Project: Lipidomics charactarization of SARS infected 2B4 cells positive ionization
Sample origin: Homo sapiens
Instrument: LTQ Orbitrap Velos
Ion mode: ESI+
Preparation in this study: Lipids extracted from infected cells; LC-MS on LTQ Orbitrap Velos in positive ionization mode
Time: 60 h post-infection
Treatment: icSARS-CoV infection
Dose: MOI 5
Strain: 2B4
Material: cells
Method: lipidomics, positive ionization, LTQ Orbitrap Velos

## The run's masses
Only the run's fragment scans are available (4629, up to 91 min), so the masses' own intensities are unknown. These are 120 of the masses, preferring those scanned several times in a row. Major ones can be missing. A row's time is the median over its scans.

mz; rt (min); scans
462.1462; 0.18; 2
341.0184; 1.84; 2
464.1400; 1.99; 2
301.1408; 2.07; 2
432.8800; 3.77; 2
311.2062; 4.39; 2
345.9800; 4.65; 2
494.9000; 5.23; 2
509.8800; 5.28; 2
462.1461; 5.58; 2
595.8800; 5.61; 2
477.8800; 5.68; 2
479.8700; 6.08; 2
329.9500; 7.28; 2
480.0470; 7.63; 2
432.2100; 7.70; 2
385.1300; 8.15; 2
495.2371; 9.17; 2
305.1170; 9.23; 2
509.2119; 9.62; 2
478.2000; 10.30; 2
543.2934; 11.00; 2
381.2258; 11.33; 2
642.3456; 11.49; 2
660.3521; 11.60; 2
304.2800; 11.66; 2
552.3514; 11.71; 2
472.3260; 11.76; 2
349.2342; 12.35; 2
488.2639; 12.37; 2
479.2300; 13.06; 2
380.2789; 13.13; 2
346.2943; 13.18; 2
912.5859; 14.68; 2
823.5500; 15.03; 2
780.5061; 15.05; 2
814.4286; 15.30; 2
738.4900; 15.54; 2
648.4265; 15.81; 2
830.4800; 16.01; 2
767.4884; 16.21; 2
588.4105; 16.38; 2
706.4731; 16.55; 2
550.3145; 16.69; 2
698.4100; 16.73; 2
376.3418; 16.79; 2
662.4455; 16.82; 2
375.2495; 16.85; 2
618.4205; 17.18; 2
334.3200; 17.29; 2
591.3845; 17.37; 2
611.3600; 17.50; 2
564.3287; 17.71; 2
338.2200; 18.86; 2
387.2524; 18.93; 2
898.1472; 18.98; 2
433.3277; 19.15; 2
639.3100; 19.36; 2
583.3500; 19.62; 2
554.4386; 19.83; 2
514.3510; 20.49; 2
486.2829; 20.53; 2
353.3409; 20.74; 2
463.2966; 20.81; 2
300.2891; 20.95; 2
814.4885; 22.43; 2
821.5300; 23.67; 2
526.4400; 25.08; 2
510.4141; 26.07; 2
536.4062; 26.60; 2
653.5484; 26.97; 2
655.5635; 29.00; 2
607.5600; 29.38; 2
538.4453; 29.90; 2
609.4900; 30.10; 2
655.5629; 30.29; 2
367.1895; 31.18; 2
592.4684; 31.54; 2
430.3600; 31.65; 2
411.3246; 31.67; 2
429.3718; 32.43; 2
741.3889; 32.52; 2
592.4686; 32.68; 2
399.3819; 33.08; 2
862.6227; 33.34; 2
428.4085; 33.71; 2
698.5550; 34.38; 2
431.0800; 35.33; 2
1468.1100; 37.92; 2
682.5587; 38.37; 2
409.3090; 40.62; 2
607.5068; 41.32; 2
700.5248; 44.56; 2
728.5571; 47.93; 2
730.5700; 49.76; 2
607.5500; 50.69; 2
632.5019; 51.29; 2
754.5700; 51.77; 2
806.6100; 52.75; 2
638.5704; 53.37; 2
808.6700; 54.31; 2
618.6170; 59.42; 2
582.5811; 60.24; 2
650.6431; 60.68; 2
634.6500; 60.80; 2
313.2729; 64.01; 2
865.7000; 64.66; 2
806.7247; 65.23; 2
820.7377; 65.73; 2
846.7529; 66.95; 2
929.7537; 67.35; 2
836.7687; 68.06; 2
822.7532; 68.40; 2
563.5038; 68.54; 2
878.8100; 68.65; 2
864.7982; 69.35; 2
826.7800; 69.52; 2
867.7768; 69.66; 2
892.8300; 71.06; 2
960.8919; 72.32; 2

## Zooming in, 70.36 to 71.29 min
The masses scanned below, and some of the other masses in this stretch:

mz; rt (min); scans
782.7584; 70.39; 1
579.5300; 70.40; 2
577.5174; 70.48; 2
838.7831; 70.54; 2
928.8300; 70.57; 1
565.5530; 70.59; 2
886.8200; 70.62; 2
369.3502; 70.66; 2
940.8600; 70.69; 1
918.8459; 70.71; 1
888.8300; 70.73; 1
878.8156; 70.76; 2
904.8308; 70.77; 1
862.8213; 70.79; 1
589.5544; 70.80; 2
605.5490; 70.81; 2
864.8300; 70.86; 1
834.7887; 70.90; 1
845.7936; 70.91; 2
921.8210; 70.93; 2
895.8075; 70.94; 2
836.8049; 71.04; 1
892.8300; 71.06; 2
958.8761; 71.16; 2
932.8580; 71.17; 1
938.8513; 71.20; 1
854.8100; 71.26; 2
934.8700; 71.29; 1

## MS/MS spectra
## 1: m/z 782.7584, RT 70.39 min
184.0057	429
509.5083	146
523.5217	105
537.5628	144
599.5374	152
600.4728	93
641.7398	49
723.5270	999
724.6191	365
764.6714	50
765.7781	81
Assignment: Tentative composition C49H100NO5+. Much of the strong signal is not assigned to this ion.

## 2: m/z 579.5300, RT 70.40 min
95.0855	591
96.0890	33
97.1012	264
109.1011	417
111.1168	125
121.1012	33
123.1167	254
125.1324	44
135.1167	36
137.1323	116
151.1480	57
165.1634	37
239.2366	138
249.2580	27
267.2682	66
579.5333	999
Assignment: Tentative composition C37H71O4+.
Peak formulas, by exact mass:
  95.0855 C7H11+
  97.1012 C7H13+
  109.1011 C8H13+
  111.1168 C8H15+
  121.1012 C9H13+
  123.1167 C9H15+
  125.1324 C9H17+
  135.1167 C10H15+
  137.1323 C10H17+
  151.1480 C11H19+
  165.1634 C12H21+
  239.2366 C16H31O+
  249.2580 C18H33+
  267.2682 C18H35O+
  579.5333 precursor

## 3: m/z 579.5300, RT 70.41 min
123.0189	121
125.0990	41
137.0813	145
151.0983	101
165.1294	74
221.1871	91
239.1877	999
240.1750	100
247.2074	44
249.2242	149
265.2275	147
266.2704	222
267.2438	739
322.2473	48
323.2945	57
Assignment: Ion formula C37H71O4+; adduct and structure open. This scan alone may not settle the call.

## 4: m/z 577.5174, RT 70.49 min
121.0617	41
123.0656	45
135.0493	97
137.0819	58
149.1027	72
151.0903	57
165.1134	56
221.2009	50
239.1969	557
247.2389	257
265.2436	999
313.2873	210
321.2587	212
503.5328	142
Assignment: Tentative composition C37H69O4+. This scan alone may not settle the call. Much of the strong signal is not assigned to this ion.

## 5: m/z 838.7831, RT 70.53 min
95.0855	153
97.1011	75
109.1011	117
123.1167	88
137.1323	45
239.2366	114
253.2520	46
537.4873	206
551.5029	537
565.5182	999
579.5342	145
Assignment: Lipid: TG 49:0 (C52H100O6, [M+NH4]+).
Peak formulas, by exact mass:
  95.0855 C7H11+
  97.1011 C7H13+
  109.1011 C8H13+
  123.1167 C9H15+
  137.1323 C10H17+
  239.2366 C16H31O+
  253.2520 C17H33O+
  537.4873 C34H65O4+
  551.5029 C35H67O4+
  565.5182 C36H69O4+
  579.5342 C37H71O4+

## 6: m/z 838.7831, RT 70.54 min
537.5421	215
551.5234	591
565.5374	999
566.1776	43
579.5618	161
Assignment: Tentative composition C52H104NO6+. This scan alone may not settle the call.

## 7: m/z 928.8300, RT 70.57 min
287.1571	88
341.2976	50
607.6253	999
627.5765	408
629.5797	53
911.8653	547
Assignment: Tentative composition C59H110NO6+. This scan alone may not settle the call.

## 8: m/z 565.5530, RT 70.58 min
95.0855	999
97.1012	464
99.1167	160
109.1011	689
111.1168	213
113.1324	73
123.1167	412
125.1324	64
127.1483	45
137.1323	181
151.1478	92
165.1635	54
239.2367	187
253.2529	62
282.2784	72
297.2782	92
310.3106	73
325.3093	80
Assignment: Tentative formulas, best first: C37H73O3+ 0.82. Top candidate: [M+H]+ of C37H72O3. If C37H73O3+: peaks explained: 325.3093 C21H41O2+, 297.2782 C19H37O2+, 253.2529 C17H33O+, 239.2367 C16H31O+, 165.1635 C12H21+, 151.1478 C11H19+, 137.1323 C10H17+, 127.1483 C9H19+, 125.1324 C9H17+, 123.1167 C9H15+, 113.1324 C8H17+, 111.1168 C8H15+, 109.1011 C8H13+, 99.1167 C7H15+, 97.1012 C7H13+, 95.0855 C7H11+.

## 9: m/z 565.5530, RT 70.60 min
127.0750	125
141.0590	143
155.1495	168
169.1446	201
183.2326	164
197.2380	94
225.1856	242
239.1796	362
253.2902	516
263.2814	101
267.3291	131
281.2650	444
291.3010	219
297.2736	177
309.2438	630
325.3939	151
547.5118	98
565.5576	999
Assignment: Fragments with one fitting formula: 169.1446 C8H17N4+, 127.0750 C7H11O2+.

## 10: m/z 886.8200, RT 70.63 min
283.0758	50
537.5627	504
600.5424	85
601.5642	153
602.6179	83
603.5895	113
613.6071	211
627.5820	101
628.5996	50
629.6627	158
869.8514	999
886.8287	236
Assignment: Tentative composition C57H108NO5+. This scan alone may not settle the call.

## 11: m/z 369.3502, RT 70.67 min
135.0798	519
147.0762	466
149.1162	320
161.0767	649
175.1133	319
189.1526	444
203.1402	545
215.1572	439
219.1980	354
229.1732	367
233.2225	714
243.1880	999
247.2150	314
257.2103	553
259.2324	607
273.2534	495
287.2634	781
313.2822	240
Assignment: Ion formula C27H45+; adduct and structure open. This scan alone may not settle the call. Much of the strong signal is not assigned to this ion.

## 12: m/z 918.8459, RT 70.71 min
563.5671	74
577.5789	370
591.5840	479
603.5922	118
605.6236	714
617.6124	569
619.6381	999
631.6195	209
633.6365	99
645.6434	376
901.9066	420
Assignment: Tentative composition C58H112NO6+.
Peak formulas, by exact mass:
  605.6236 C41H81O2+
  619.6381 C42H83O2+

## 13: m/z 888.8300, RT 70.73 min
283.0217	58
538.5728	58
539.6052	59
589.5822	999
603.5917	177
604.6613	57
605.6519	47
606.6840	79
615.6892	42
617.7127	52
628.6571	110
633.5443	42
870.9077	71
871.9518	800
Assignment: Tentative composition C57H108NO5+. What was isolated is the M+2 isotope of that ion.

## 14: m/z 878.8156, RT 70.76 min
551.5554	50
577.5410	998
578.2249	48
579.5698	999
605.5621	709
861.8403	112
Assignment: Tentative composition C55H108NO6+. This scan alone may not settle the call.
Peak formulas, by exact mass:
  579.5698 C38H75O3+

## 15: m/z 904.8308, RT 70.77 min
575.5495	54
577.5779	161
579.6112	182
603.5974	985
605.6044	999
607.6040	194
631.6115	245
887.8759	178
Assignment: Ion formula C57H110NO6+; adduct and structure open. This scan alone may not settle the call.

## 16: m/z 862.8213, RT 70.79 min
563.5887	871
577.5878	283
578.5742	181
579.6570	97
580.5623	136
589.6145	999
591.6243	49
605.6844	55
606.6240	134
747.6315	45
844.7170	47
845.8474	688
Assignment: Tentative composition C55H108NO5+. This scan alone may not settle the call.

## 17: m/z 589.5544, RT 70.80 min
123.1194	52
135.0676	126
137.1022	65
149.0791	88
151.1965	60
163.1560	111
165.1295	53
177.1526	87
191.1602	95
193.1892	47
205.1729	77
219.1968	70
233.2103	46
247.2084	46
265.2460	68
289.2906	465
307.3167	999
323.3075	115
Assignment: Tentative composition C39H73O3+. Much of the strong signal is not assigned to this ion.

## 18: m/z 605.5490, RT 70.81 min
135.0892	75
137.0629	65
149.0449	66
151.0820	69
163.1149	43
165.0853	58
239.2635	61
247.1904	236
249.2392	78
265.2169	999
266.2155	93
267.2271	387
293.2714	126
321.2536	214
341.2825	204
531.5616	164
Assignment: Tentative composition C39H73O4+.
Peak formulas, by exact mass:
  247.1904 C13H27O4+
  265.2169 C17H29O2+

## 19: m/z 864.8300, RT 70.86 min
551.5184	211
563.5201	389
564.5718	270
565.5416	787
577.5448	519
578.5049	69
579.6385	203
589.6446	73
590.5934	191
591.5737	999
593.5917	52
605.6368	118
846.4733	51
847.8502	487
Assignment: Tentative composition C55H108NO5+. What was isolated is the M+2 isotope of that ion.

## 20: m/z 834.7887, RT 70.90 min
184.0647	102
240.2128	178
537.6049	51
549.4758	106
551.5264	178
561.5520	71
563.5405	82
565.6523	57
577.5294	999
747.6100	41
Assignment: Tentative composition C53H104NO5+. Much of the strong signal is not assigned to this ion.

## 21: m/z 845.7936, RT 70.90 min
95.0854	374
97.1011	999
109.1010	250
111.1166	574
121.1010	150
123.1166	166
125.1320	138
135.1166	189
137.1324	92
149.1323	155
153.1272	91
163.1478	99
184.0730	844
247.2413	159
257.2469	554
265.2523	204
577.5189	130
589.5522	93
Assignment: Fragments with one fitting formula: 163.1478 C12H19+, 153.1272 C10H17O+, 149.1323 C11H17+, 137.1324 C10H17+, 135.1166 C10H15+, 125.1320 C9H17+, 123.1166 C9H15+, 121.1010 C9H13+, 111.1166 C8H15+, 109.1010 C8H13+, 97.1011 C7H13+, 95.0854 C7H11+.

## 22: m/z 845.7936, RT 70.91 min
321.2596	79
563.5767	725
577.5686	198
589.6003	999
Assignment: Tentative composition C55H105O5+. This scan alone may not settle the call. Much of the strong signal is not assigned to this ion.

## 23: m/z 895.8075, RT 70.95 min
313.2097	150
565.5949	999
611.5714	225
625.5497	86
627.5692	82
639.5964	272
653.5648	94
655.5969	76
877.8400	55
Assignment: Ion formula C59H107O5+; adduct and structure open. This scan alone may not settle the call.

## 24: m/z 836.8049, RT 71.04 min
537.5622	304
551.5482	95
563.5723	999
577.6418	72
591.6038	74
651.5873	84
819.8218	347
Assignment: Tentative composition C53H106NO5+. This scan alone may not settle the call.

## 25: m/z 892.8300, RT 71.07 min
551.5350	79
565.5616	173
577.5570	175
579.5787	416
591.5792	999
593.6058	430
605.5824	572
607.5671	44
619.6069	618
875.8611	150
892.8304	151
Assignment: Ion formula C56H110NO6+; adduct and structure open. This scan alone may not settle the call.

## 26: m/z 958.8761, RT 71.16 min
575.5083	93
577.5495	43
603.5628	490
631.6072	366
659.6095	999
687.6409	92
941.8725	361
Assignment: Tentative composition C61H116NO6+. This scan alone may not settle the call.

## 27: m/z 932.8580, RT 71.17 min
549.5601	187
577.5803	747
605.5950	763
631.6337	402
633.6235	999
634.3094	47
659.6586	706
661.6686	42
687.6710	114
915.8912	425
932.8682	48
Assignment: Ion formula C59H114NO6+; adduct and structure open. This scan alone may not settle the call.

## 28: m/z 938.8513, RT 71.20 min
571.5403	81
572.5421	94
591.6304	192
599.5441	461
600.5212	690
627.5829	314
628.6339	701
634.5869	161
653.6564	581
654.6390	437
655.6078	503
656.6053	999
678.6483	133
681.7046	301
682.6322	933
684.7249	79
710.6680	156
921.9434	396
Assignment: Tentative composition C61H112NO5+. This ion alone may not settle the call.

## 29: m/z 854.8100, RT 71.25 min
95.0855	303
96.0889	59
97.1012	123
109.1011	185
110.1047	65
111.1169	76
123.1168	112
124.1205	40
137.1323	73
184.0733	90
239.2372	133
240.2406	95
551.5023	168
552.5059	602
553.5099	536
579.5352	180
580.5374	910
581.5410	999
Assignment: Fragments with one fitting formula: 137.1323 C10H17+, 123.1168 C9H15+, 111.1169 C8H15+, 109.1011 C8H13+, 97.1012 C7H13+, 95.0855 C7H11+.

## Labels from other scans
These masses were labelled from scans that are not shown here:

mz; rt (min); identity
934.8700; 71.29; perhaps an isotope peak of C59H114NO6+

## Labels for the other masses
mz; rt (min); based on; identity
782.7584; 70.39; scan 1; tentatively C49H100NO5+ (the spectrum may be mixed)
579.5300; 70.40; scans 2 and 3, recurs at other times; tentatively C37H71O4+ (perhaps background, or a peak's tail)
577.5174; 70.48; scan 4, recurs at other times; tentatively C37H69O4+ (the spectrum may be mixed) (perhaps background, or a peak's tail)
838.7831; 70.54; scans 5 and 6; TG 49:0, C52H100O6 [M+NH4]+
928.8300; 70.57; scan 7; tentatively C59H110NO6+
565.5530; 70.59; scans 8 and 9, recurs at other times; not assigned (perhaps background, or a peak's tail)
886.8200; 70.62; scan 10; tentatively C57H108NO5+
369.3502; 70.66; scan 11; probably C27H45+ (the spectrum may be mixed)
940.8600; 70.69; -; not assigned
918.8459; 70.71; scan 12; tentatively C58H112NO6+
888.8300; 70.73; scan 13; perhaps an isotope peak of C57H108NO5+
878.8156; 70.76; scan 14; tentatively C55H108NO6+
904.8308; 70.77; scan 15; probably C57H110NO6+
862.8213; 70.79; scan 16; tentatively C55H108NO5+
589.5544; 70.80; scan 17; tentatively C39H73O3+ (the spectrum may be mixed)
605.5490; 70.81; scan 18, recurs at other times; tentatively C39H73O4+ (perhaps background, or a peak's tail)
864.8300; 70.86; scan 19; perhaps an isotope peak of C55H108NO5+
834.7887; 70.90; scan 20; tentatively C53H104NO5+ (the spectrum may be mixed)
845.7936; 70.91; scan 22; tentatively C55H105O5+ (the spectrum may be mixed)
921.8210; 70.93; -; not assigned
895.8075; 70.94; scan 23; probably C59H107O5+
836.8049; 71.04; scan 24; tentatively C53H106NO5+
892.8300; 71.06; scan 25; probably C56H110NO6+
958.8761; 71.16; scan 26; tentatively C61H116NO6+
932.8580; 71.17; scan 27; probably C59H114NO6+
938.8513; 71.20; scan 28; tentatively C61H112NO5+
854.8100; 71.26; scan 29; not assigned